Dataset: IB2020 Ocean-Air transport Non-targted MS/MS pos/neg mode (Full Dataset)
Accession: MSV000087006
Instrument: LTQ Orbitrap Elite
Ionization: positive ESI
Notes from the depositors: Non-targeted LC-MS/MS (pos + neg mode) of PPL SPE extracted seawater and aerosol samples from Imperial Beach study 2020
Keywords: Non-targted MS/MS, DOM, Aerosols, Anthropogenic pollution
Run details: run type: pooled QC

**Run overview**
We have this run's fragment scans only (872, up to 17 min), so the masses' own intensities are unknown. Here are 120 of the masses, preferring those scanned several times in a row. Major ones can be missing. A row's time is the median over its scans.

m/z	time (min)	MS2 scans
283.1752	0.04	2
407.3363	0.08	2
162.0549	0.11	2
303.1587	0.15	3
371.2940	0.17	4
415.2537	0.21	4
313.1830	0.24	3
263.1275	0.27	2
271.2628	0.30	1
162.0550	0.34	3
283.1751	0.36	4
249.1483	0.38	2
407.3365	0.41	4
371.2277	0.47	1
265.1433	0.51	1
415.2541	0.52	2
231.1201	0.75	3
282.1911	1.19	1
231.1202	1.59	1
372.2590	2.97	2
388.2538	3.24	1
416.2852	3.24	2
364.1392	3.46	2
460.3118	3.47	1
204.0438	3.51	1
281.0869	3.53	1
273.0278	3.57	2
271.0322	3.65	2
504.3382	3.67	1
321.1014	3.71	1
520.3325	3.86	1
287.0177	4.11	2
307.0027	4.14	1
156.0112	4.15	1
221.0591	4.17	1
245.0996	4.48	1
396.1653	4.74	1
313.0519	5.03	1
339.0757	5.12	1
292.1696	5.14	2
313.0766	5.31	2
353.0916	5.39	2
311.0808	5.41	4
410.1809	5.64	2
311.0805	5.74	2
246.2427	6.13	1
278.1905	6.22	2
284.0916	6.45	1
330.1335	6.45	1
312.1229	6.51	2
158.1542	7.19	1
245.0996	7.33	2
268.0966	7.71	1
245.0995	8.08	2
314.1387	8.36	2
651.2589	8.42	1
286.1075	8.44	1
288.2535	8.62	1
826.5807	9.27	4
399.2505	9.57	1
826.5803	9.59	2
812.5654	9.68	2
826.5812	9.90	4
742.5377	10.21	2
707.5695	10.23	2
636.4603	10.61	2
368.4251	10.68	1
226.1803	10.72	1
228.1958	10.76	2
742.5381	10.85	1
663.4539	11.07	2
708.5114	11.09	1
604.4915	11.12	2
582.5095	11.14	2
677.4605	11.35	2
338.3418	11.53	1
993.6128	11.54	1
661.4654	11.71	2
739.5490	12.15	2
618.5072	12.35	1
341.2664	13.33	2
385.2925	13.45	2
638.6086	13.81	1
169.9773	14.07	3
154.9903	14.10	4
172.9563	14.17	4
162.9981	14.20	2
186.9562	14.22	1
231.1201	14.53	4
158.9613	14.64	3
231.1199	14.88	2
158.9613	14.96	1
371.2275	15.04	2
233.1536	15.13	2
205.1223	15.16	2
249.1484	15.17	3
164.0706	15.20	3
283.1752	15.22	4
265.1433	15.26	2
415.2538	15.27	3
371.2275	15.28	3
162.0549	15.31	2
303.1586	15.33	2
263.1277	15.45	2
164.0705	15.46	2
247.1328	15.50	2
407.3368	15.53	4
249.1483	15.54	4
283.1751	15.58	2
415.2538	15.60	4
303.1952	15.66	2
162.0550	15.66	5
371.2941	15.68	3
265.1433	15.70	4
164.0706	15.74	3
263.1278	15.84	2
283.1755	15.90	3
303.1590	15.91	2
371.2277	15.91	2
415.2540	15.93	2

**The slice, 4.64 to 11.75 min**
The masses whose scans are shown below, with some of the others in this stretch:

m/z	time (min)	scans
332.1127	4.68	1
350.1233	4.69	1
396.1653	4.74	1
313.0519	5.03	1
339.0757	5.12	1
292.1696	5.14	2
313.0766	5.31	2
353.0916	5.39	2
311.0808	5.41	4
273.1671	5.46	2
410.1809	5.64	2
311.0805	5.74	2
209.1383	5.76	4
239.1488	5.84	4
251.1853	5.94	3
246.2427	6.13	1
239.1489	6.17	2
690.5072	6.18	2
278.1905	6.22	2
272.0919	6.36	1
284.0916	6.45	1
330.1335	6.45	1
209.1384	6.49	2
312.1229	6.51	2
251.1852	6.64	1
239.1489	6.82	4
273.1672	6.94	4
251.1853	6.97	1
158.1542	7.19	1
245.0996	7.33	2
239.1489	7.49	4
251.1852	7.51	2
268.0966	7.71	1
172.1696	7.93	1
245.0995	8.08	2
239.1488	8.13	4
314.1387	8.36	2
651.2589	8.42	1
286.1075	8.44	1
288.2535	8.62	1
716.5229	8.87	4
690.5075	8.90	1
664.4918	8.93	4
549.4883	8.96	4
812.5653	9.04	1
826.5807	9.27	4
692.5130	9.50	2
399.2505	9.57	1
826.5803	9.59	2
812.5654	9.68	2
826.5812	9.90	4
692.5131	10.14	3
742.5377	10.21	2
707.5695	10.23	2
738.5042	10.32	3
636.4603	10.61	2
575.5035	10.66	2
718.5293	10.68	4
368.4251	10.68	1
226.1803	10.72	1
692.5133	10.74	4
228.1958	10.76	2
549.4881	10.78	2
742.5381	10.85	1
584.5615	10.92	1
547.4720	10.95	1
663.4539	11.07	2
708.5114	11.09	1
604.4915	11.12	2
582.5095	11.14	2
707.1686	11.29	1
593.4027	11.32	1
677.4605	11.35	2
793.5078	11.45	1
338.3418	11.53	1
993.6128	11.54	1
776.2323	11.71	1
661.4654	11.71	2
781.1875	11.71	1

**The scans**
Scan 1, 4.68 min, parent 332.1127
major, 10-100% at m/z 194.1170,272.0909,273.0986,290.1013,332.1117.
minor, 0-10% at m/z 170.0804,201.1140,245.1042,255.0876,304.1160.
Best ion formula, uncertain: C17H18NO6+.
Annotated peaks: 170.0804 = C8H12NO3+ | 201.1140 = C13H15NO+• | 272.0909 = C15H14NO4+ | 273.0986 = C15H15NO4+• | 290.1013 = C15H16NO5+ | 304.1160 = C16H18NO5+ | 332.1117 = precursor

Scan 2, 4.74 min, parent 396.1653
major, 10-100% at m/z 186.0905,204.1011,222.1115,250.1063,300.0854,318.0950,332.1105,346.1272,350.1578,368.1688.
Likely formula C19H25NO8 ([M+H]+, ion C19H26NO8+).
Annotated peaks: 186.0905 = C12H12NO+ | 204.1011 = C12H14NO2+ | 222.1115 = C12H16NO3+ | 250.1063 = C13H16NO4+ | 300.0854 = C16H14NO5+ | 318.0950 = C16H16NO6+ | 332.1105 = C17H18NO6+ | 346.1272 = C18H20NO6+ | 350.1578 = C18H24NO6+ | 368.1688 = C18H26NO7+

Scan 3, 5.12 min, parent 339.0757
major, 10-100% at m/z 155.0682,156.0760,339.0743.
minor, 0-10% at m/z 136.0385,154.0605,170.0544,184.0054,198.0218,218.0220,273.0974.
Likely formula C13H14N4O5S ([M+H]+, ion C13H15N4O5S+). Class: Benzene and substituted derivatives.
Chance of each structure for C13H14N4O5S [M+H]+: COc1cc(NS(=O)(=O)c2ccc(NC=O)cc2)nc(OC)n1, p=49% | COc1cc(OC)nc(NS(=O)(=O)c2ccc(NC=O)cc2)n1 (in silico), p=6% | something else, p=45%
Annotated peaks: 136.0385 = C7H6NO2+ | 154.0605 = C6H8N3O2+ | 155.0682 = C6H9N3O2+• | 156.0760 = C6H10N3O2+ | 170.0544 = C6H8N3O3+ | 184.0054 = C7H6NO3S+ | 198.0218 = C8H8NO3S+ | 218.0220 = C6H8N3O4S+ | 273.0974 = C13H13N4O3+ | 339.0743 = precursor

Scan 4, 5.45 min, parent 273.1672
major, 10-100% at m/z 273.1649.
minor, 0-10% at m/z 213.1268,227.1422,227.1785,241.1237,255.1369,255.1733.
Ion formula C12H26NaO5+; adduct and structure open. Another ion of the same compound would help confirm this.

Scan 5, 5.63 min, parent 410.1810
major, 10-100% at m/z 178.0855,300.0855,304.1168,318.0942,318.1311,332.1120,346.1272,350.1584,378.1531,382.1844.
Likely formula C20H27NO8 ([M+H]+, ion C20H28NO8+).
Annotated peaks: 178.0855 = C10H12NO2+ | 304.1168 = C16H18NO5+ | 318.1311 = C17H20NO5+ | 332.1120 = C17H18NO6+ | 346.1272 = C18H20NO6+ | 350.1584 = C18H24NO6+ | 378.1531 = C19H24NO7+ | 382.1844 = C19H28NO7+

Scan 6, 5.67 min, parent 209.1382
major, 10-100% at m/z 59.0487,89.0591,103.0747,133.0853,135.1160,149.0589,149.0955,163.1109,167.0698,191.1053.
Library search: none. No formula scored well. By mass alone: 163.1109 C11H15O+, 135.1160 C10H15+, 133.0853 C6H13O3+, 103.0747 C5H11O2+, 89.0591 C4H9O2+, 59.0487 C3H7O+. Often a marker: 133.0853 (polyethylene glycol unit), 89.0591 (polyethylene glycol unit); isomers are possible.

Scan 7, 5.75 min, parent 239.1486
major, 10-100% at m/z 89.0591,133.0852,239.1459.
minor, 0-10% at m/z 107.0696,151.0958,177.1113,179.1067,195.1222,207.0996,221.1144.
[M+H]+ of C10H22O6; best candidate, uncertain: pentaethylene glycol, OCCOCCOCCOCCOCCO. Class: Organooxygen compounds.
Chance of each structure for C10H22O6 [M+H]+: pentaethylene glycol, OCCOCCOCCOCCOCCO, p=59% | something else, p=41%
Annotated peaks: 89.0591 = C4H9O2+ | 107.0696 = C4H11O3+ | 133.0852 = C6H13O3+ | 151.0958 = C6H15O4+ | 177.1113 = C8H17O4+ | 195.1222 = C8H19O5+ | 239.1459 = precursor

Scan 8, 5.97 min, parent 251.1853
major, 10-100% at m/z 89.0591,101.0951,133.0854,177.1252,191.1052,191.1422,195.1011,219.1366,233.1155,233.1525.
[M+H]+ of C12H26O5; a weak lead is Tetraethyleneglycol monobutyl ether, CCCCOCCOCCOCCOCCO or something close to it.

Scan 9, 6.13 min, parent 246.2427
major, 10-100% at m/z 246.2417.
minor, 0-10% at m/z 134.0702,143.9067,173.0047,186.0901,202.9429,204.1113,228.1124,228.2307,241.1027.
Likely formula C14H31NO2 ([M+H]+, ion C14H32NO2+).

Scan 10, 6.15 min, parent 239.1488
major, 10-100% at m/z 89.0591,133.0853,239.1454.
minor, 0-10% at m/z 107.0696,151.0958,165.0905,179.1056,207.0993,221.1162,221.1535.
[M+H]+ of C10H22O6; best candidate, uncertain: pentaethylene glycol, OCCOCCOCCOCCOCCO. Class: Organooxygen compounds.
Chance of each structure for C10H22O6 [M+H]+: pentaethylene glycol, OCCOCCOCCOCCOCCO, p=58% | something else, p=42%
Annotated peaks: 89.0591 = C4H9O2+ | 107.0696 = C4H11O3+ | 133.0853 = C6H13O3+ | 151.0958 = C6H15O4+ | 239.1454 = precursor

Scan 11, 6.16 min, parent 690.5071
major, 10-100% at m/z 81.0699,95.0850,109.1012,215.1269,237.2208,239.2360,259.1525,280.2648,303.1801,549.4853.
phosphatidylethanolamine; PE 32:1; C37H72NO8P; [M+H]+.
Annotated peaks: 81.0699 = C6H9+ | 95.0850 = C7H11+ | 109.1012 = C8H13+ | 215.1269 = C11H19O4+ | 237.2208 = C16H29O+ | 239.2360 = C16H31O+ | 259.1525 = C13H23O5+ | 549.4853 = C35H65O4+

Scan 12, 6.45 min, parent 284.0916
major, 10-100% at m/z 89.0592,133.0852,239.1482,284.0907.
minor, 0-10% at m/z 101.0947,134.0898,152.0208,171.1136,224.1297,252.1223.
Best ion formula, uncertain: C16H14NO4+. A better scan would help confirm this.

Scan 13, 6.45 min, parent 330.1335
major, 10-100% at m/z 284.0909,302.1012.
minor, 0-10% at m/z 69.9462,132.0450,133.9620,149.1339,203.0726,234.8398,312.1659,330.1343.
Likely formula C18H19NO5 ([M+H]+, ion C18H20NO5+).
Annotated peaks: 284.0909 = C16H14NO4+ | 302.1012 = C16H16NO5+ | 330.1343 = precursor

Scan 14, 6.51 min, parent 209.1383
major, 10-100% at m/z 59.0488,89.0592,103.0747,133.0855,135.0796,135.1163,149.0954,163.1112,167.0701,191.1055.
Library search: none. Tentative formulas, best first: C9H21O5+, score 0.33. By mass alone: 135.0796 C9H11O+, 133.0855 C6H13O3+, 103.0747 C5H11O2+, 89.0592 C4H9O2+, 59.0488 C3H7O+. Often a marker: 133.0855 (polyethylene glycol unit), 89.0592 (polyethylene glycol unit); isomers are possible.

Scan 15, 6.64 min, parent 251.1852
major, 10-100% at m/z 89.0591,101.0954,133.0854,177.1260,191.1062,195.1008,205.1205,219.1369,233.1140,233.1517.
[M+H]+ of C12H26O5; a weak lead is Tetraethyleneglycol monobutyl ether, CCCCOCCOCCOCCOCCO or something close to it.

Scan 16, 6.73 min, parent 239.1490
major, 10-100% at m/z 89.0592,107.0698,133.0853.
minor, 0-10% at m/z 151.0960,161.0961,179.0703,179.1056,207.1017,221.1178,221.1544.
[M+H]+ of C10H22O6; best candidate, uncertain: pentaethylene glycol, OCCOCCOCCOCCOCCO. The call may need more than this one scan.
Chance of each structure for C10H22O6 [M+H]+: pentaethylene glycol, OCCOCCOCCOCCOCCO, p=62% | something else, p=38%
Annotated peaks: 89.0592 = C4H9O2+ | 107.0698 = C4H11O3+ | 133.0853 = C6H13O3+ | 151.0960 = C6H15O4+

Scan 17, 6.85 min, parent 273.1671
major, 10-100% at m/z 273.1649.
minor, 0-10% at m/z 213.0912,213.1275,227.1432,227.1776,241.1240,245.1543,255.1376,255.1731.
Ion formula C12H26NaO5+; adduct and structure open. Another ion of the same compound would help confirm this.

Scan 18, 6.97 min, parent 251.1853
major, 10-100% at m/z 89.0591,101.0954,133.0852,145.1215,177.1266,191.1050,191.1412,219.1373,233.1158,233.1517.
[M+H]+ of C12H26O5; a weak lead is Tetraethyleneglycol monobutyl ether, CCCCOCCOCCOCCOCCO or something close to it. Class: Organooxygen compounds.
Chance of each structure for C12H26O5 [M+H]+: Tetraethyleneglycol monobutyl ether, CCCCOCCOCCOCCOCCO, p=17% | something else, p=83%
Annotated peaks: 89.0591 = C4H9O2+ | 101.0954 = C6H13O+ | 133.0852 = C6H13O3+ | 145.1215 = C8H17O2+

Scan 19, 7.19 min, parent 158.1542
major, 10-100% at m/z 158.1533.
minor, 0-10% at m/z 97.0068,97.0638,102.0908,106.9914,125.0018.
Likely formula C9H19NO ([M+H]+, ion C9H20NO+).

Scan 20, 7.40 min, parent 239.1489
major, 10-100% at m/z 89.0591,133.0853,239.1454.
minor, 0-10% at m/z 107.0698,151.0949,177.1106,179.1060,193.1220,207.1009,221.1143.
[M+H]+ of C10H22O6; best candidate, uncertain: pentaethylene glycol, OCCOCCOCCOCCOCCO. Class: Organooxygen compounds.
Chance of each structure for C10H22O6 [M+H]+: pentaethylene glycol, OCCOCCOCCOCCOCCO, p=58% | something else, p=42%
Annotated peaks: 89.0591 = C4H9O2+ | 107.0698 = C4H11O3+ | 133.0853 = C6H13O3+ | 151.0949 = C6H15O4+ | 177.1106 = C8H17O4+ | 239.1454 = precursor

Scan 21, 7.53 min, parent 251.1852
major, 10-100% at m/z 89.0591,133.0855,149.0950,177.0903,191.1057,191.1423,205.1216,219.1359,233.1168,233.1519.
[M+H]+ of C12H26O5; a weak lead is Tetraethyleneglycol monobutyl ether, CCCCOCCOCCOCCOCCO or something close to it.

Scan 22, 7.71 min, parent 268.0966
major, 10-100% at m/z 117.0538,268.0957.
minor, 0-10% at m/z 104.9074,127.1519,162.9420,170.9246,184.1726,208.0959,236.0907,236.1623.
Ion formula C16H14NO3+; adduct and structure open.

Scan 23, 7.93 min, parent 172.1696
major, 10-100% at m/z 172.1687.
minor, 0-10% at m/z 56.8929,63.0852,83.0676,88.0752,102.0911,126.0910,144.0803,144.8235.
Likely formula C10H21NO ([M+H]+, ion C10H22NO+).

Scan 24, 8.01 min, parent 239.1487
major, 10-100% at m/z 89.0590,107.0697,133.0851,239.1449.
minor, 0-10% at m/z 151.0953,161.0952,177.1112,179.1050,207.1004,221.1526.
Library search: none. Tentative formulas, best first: C10H23O6+, score 0.50. The first would be C10H22O6 as [M+H]+. Under C10H23O6+: assigned ions: 177.1112 C8H17O4+, 151.0953 C6H15O4+, 133.0851 C6H13O3+, 107.0697 C4H11O3+, 89.0590 C4H9O2+.

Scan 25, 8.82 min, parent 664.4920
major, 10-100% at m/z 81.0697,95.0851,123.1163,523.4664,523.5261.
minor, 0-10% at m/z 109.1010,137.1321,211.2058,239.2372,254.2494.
[M+H]+ of PE 30:0, C35H70NO8P (rule-based lipid annotation).
Annotated peaks: 81.0697 = C6H9+ | 95.0851 = C7H11+ | 109.1010 = C8H13+ | 123.1163 = C9H15+ | 137.1321 = C10H17+

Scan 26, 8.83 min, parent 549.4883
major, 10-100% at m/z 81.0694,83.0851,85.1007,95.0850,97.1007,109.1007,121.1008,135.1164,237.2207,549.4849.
Ion formula C35H65O4+; adduct and structure open. Class: Glycerolipids.
Annotated peaks: 81.0694 = C6H9+ | 83.0851 = C6H11+ | 85.1007 = C6H13+ | 95.0850 = C7H11+ | 97.1007 = C7H13+ | 109.1007 = C8H13+ | 121.1008 = C9H13+ | 135.1164 = C10H15+ | 237.2207 = C16H29O+ | 549.4849 = precursor

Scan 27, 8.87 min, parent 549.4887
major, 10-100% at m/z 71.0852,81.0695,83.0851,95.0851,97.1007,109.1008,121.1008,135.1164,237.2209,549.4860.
Ion formula C35H65O4+; adduct and structure open. Class: Glycerolipids.
Annotated peaks: 71.0852 = C5H11+ | 81.0695 = C6H9+ | 83.0851 = C6H11+ | 95.0851 = C7H11+ | 97.1007 = C7H13+ | 109.1008 = C8H13+ | 121.1008 = C9H13+ | 135.1164 = C10H15+ | 237.2209 = C16H29O+ | 549.4860 = precursor

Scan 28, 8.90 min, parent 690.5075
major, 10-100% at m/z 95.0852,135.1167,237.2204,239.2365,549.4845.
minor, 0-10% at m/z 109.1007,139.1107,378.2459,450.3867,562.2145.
Level 3: PE 32:1 | C37H72NO8P | [M+H]+. Sum composition; the individual chains are not resolved.
Annotated peaks: 95.0852 = C7H11+ | 109.1007 = C8H13+ | 135.1167 = C10H15+ | 139.1107 = C9H15O+ | 237.2204 = C16H29O+ | 239.2365 = C16H31O+ | 549.4845 = C35H65O4+

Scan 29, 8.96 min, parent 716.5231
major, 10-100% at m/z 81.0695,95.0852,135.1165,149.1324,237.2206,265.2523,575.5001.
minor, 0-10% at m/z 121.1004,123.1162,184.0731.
Ion formula C39H75NO8P+; adduct and structure open. Class: Glycerophospholipids.
Annotated peaks: 81.0695 = C6H9+ | 95.0852 = C7H11+ | 121.1004 = C9H13+ | 123.1162 = C9H15+ | 135.1165 = C10H15+ | 149.1324 = C11H17+ | 184.0731 = C5H15NO4P+ | 237.2206 = C16H29O+ | 575.5001 = C37H67O4+

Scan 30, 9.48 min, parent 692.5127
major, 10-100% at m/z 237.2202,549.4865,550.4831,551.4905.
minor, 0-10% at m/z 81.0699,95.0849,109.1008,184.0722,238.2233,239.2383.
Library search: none. No formula scored well. Neutral losses: C2H8NO4P to 551.4905. By mass alone: 109.1008 C8H13+, 95.0849 C7H11+, 81.0699 C6H9+.

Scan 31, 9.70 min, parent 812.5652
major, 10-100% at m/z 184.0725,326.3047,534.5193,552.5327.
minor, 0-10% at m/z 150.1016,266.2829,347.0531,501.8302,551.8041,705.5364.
A weak lead: PI-Cer 35:0;O3, C41H82NO12P, [M+H]+.
Annotated peaks: 184.0725 = C5H15NO4P+ | 266.2829 = C18H36N+ | 552.5327 = C35H70NO3+

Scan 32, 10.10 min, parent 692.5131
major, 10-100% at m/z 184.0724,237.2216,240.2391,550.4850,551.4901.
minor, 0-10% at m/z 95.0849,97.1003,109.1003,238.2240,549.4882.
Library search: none. No formula scored well. Neutral losses: C2H8NO4P to 551.4901. By mass alone: 109.1003 C8H13+, 97.1003 C7H13+, 95.0849 C7H11+.

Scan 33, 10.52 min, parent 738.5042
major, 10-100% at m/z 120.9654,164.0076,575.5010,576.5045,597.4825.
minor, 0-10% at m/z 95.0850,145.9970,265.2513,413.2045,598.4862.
Likely formula C39H74NO8P ([M+Na]+, ion C39H74NNaO8P+). Class: Glycerophospholipids.
Annotated peaks: 95.0850 = C7H11+ | 145.9970 = C2H6NNaO3P+ | 164.0076 = C2H8NNaO4P+ | 265.2513 = C18H33O+ | 575.5010 = C37H67O4+

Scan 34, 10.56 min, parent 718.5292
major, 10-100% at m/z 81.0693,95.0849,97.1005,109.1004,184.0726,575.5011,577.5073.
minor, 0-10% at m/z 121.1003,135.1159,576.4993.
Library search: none. No formula scored well. Neutral losses: C2H8NO4P to 577.5073. By mass alone: 135.1159 C10H15+, 121.1003 C9H13+, 109.1004 C8H13+, 97.1005 C7H13+, 95.0849 C7H11+, 81.0693 C6H9+.

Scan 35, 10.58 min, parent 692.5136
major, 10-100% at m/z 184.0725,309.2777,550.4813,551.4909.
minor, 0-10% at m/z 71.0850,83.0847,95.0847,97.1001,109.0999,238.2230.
Best ion formula, uncertain: C37H73NO8P+. What was isolated is the M+2 isotope of that ion.

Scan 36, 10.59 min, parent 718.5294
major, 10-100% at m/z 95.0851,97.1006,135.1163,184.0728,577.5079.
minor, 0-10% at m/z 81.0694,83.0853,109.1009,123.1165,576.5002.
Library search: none. No formula scored well. Neutral losses: C2H8NO4P to 577.5079. By mass alone: 135.1163 C10H15+, 123.1165 C9H15+, 109.1009 C8H13+, 97.1006 C7H13+, 95.0851 C7H11+, 83.0853 C6H11+, 81.0694 C6H9+.

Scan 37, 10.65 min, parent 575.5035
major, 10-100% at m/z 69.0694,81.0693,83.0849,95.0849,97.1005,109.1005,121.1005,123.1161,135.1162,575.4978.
Likely formula C37H68O5 ([M+H-H2O]+, ion C37H67O4+).
Annotated peaks: 69.0694 = C5H9+ | 81.0693 = C6H9+ | 83.0849 = C6H11+ | 95.0849 = C7H11+ | 97.1005 = C7H13+ | 109.1005 = C8H13+ | 121.1005 = C9H13+ | 123.1161 = C9H15+ | 135.1162 = C10H15+ | 575.4978 = precursor

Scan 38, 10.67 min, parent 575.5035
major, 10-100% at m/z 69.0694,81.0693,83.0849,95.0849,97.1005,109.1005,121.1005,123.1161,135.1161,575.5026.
Likely formula C37H68O5 ([M+H-H2O]+, ion C37H67O4+).
Annotated peaks: 69.0694 = C5H9+ | 81.0693 = C6H9+ | 83.0849 = C6H11+ | 95.0849 = C7H11+ | 97.1005 = C7H13+ | 109.1005 = C8H13+ | 121.1005 = C9H13+ | 123.1161 = C9H15+ | 135.1161 = C10H15+ | 575.5026 = precursor

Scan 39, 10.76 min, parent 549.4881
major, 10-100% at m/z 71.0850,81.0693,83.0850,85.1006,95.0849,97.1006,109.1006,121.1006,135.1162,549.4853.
Likely formula C35H66O5 ([M+H-H2O]+, ion C35H65O4+). Class: Glycerolipids.
Annotated peaks: 71.0850 = C5H11+ | 81.0693 = C6H9+ | 83.0850 = C6H11+ | 85.1006 = C6H13+ | 95.0849 = C7H11+ | 97.1006 = C7H13+ | 109.1006 = C8H13+ | 121.1006 = C9H13+ | 135.1162 = C10H15+ | 549.4853 = precursor

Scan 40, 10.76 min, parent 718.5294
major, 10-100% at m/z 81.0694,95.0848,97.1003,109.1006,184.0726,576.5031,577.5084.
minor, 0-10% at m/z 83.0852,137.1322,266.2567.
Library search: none. No formula scored well. Neutral losses: C2H8NO4P to 577.5084. By mass alone: 137.1322 C10H17+, 109.1006 C8H13+, 97.1003 C7H13+, 95.0848 C7H11+, 83.0852 C6H11+, 81.0694 C6H9+.

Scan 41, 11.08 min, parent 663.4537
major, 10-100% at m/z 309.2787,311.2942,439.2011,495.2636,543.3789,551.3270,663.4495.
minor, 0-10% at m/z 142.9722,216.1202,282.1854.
[M+H]+ of C42H63O4P; a weak lead is Tris(2,4-di-tert-butylphenyl)phosphate, CC(C)(C)c1ccc(OP(=O)(Oc2ccc(C(C)(C)C)cc2C(C)(C)C)Oc2ccc(C(C)(C)C)cc2C(C)(C)C)c(C(C)(C)C)c1 or something close to it.
Chance of each structure for C42H63O4P [M+H]+: Tris(2,4-di-tert-butylphenyl)phosphate, CC(C)(C)c1ccc(OP(=O)(Oc2ccc(C(C)(C)C)cc2C(C)(C)C)Oc2ccc(C(C)(C)C)cc2C(C)(C)C)c(C(C)(C)C)c1, p=44% | something else, p=56%
Annotated peaks: 439.2011 = C26H32O4P+ | 495.2636 = C30H40O4P+ | 551.3270 = C34H48O4P+ | 663.4495 = precursor

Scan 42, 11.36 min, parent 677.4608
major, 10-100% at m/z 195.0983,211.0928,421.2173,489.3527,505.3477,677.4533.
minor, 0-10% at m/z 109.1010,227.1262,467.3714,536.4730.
Best ion formula, uncertain: C37H66NaO9+.
Annotated peaks: 109.1010 = C8H13+ | 195.0983 = C9H16NaO3+ | 211.0928 = C9H16NaO4+ | 227.1262 = C12H19O4+ | 421.2173 = C21H34NaO7+ | 467.3714 = C28H51O5+ | 489.3527 = C28H50NaO5+ | 505.3477 = C28H50NaO6+ | 677.4533 = precursor

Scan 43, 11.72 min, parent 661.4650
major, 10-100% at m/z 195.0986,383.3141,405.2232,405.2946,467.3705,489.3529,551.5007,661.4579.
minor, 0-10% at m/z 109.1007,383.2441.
Best ion formula, uncertain: C37H66NaO8+.
Annotated peaks: 109.1007 = C8H13+ | 195.0986 = C9H16NaO3+ | 383.3141 = C23H43O4+ | 405.2232 = C21H34NaO6+ | 405.2946 = C23H42NaO4+ | 467.3705 = C28H51O5+ | 489.3529 = C28H50NaO5+ | 661.4579 = precursor

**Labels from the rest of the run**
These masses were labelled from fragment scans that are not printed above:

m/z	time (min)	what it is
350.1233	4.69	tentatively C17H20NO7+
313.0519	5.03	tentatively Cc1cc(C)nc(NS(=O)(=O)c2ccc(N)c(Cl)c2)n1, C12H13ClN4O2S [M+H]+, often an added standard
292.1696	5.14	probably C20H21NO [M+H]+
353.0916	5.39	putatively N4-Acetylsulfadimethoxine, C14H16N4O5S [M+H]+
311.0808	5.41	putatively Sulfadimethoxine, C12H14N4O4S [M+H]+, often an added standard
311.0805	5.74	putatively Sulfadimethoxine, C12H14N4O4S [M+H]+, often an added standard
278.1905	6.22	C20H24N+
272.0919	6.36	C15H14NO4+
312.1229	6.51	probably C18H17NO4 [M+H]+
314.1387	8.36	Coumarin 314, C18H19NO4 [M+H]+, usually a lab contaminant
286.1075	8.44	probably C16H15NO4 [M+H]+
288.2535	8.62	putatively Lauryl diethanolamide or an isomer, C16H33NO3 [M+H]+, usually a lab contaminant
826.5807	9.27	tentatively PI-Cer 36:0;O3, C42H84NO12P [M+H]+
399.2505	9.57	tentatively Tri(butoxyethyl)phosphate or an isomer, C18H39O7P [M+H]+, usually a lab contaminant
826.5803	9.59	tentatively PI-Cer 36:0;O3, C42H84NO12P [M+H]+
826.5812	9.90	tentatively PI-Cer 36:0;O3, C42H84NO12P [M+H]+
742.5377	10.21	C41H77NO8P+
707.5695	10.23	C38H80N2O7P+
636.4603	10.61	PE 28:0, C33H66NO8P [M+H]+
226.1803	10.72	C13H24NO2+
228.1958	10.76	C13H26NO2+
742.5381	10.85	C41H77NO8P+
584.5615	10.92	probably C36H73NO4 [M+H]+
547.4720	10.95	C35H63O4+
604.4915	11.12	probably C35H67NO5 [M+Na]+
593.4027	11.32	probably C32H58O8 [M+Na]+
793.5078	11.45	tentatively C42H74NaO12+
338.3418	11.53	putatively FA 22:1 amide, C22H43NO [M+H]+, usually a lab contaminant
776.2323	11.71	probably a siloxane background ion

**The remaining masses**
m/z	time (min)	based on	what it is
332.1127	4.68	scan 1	tentatively C17H18NO6+
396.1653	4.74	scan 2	probably C19H25NO8 [M+H]+
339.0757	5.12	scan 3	probably C13H14N4O5S [M+H]+
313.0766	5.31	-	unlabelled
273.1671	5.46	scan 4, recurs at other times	probably C12H26NaO5+ (perhaps background, or a peak's tail)
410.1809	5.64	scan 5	probably C20H27NO8 [M+H]+
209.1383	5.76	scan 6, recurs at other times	unlabelled (perhaps background, or a peak's tail)
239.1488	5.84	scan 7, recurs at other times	tentatively pentaethylene glycol, C10H22O6 [M+H]+, usually a lab contaminant (perhaps background, or a peak's tail)
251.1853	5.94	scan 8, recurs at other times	tentatively Tetraethyleneglycol monobutyl ether or an isomer, C12H26O5 [M+H]+, usually a lab contaminant (perhaps background, or a peak's tail)
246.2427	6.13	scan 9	probably C14H31NO2 [M+H]+
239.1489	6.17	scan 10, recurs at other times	tentatively pentaethylene glycol, C10H22O6 [M+H]+, usually a lab contaminant (perhaps background, or a peak's tail)
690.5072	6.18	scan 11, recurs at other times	PE 32:1, C37H72NO8P [M+H]+ (perhaps background, or a peak's tail)
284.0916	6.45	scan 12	tentatively C16H14NO4+
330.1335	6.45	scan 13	probably C18H19NO5 [M+H]+
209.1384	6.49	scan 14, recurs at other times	unlabelled (perhaps background, or a peak's tail)
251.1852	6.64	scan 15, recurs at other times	tentatively Tetraethyleneglycol monobutyl ether or an isomer, C12H26O5 [M+H]+, usually a lab contaminant (perhaps background, or a peak's tail)
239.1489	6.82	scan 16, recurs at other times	tentatively pentaethylene glycol, C10H22O6 [M+H]+, usually a lab contaminant (perhaps background, or a peak's tail)
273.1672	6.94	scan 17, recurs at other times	probably C12H26NaO5+ (perhaps background, or a peak's tail)
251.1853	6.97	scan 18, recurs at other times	tentatively Tetraethyleneglycol monobutyl ether or an isomer, C12H26O5 [M+H]+, usually a lab contaminant (perhaps background, or a peak's tail)
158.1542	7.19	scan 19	probably C9H19NO [M+H]+
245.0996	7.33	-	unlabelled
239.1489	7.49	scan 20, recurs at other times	tentatively pentaethylene glycol, C10H22O6 [M+H]+, usually a lab contaminant (perhaps background, or a peak's tail)
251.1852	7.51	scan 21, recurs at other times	tentatively Tetraethyleneglycol monobutyl ether or an isomer, C12H26O5 [M+H]+, usually a lab contaminant (perhaps background, or a peak's tail)
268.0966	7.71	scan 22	probably C16H14NO3+
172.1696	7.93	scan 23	probably C10H21NO [M+H]+
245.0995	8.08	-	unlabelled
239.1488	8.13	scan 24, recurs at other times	unlabelled (perhaps background, or a peak's tail)
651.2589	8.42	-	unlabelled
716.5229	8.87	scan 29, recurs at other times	C39H75NO8P+ (perhaps background, or a peak's tail)
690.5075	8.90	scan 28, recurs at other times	PE 32:1, C37H72NO8P [M+H]+ (perhaps background, or a peak's tail)
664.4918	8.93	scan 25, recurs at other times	PE 30:0, C35H70NO8P [M+H]+ (perhaps background, or a peak's tail)
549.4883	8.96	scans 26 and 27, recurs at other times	C35H65O4+ (perhaps background, or a peak's tail)
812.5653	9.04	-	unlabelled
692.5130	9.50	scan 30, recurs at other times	unlabelled (perhaps background, or a peak's tail)
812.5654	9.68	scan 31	tentatively PI-Cer 35:0;O3, C41H82NO12P [M+H]+
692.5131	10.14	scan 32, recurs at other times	unlabelled (perhaps background, or a peak's tail)
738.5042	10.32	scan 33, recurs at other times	probably C39H74NO8P [M+Na]+ (perhaps background, or a peak's tail)
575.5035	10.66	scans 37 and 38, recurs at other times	probably C37H68O5 [M+H-H2O]+ (perhaps background, or a peak's tail)
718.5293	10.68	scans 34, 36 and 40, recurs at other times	unlabelled (perhaps background, or a peak's tail)
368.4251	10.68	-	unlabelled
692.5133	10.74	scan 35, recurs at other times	perhaps an isotope peak of C37H73NO8P+ (perhaps background, or a peak's tail)
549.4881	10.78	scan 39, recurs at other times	probably C35H66O5 [M+H-H2O]+ (perhaps background, or a peak's tail)
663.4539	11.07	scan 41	tentatively Tris(2,4-di-tert-butylphenyl)phosphate or an isomer, C42H63O4P [M+H]+, usually a lab contaminant
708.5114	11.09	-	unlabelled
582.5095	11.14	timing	probably [M+H]+ of the molecule that gives 604.4915 (C35H67NO5)
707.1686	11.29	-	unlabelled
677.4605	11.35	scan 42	tentatively C37H66NaO9+
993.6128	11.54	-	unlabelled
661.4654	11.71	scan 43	tentatively C37H66NaO8+
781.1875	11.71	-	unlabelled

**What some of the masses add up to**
- At 11.12 min, 2 masses probably come from one molecule, C35H67NO5: 604.4915 [M+Na]+ and 582.5095 [M+H]+.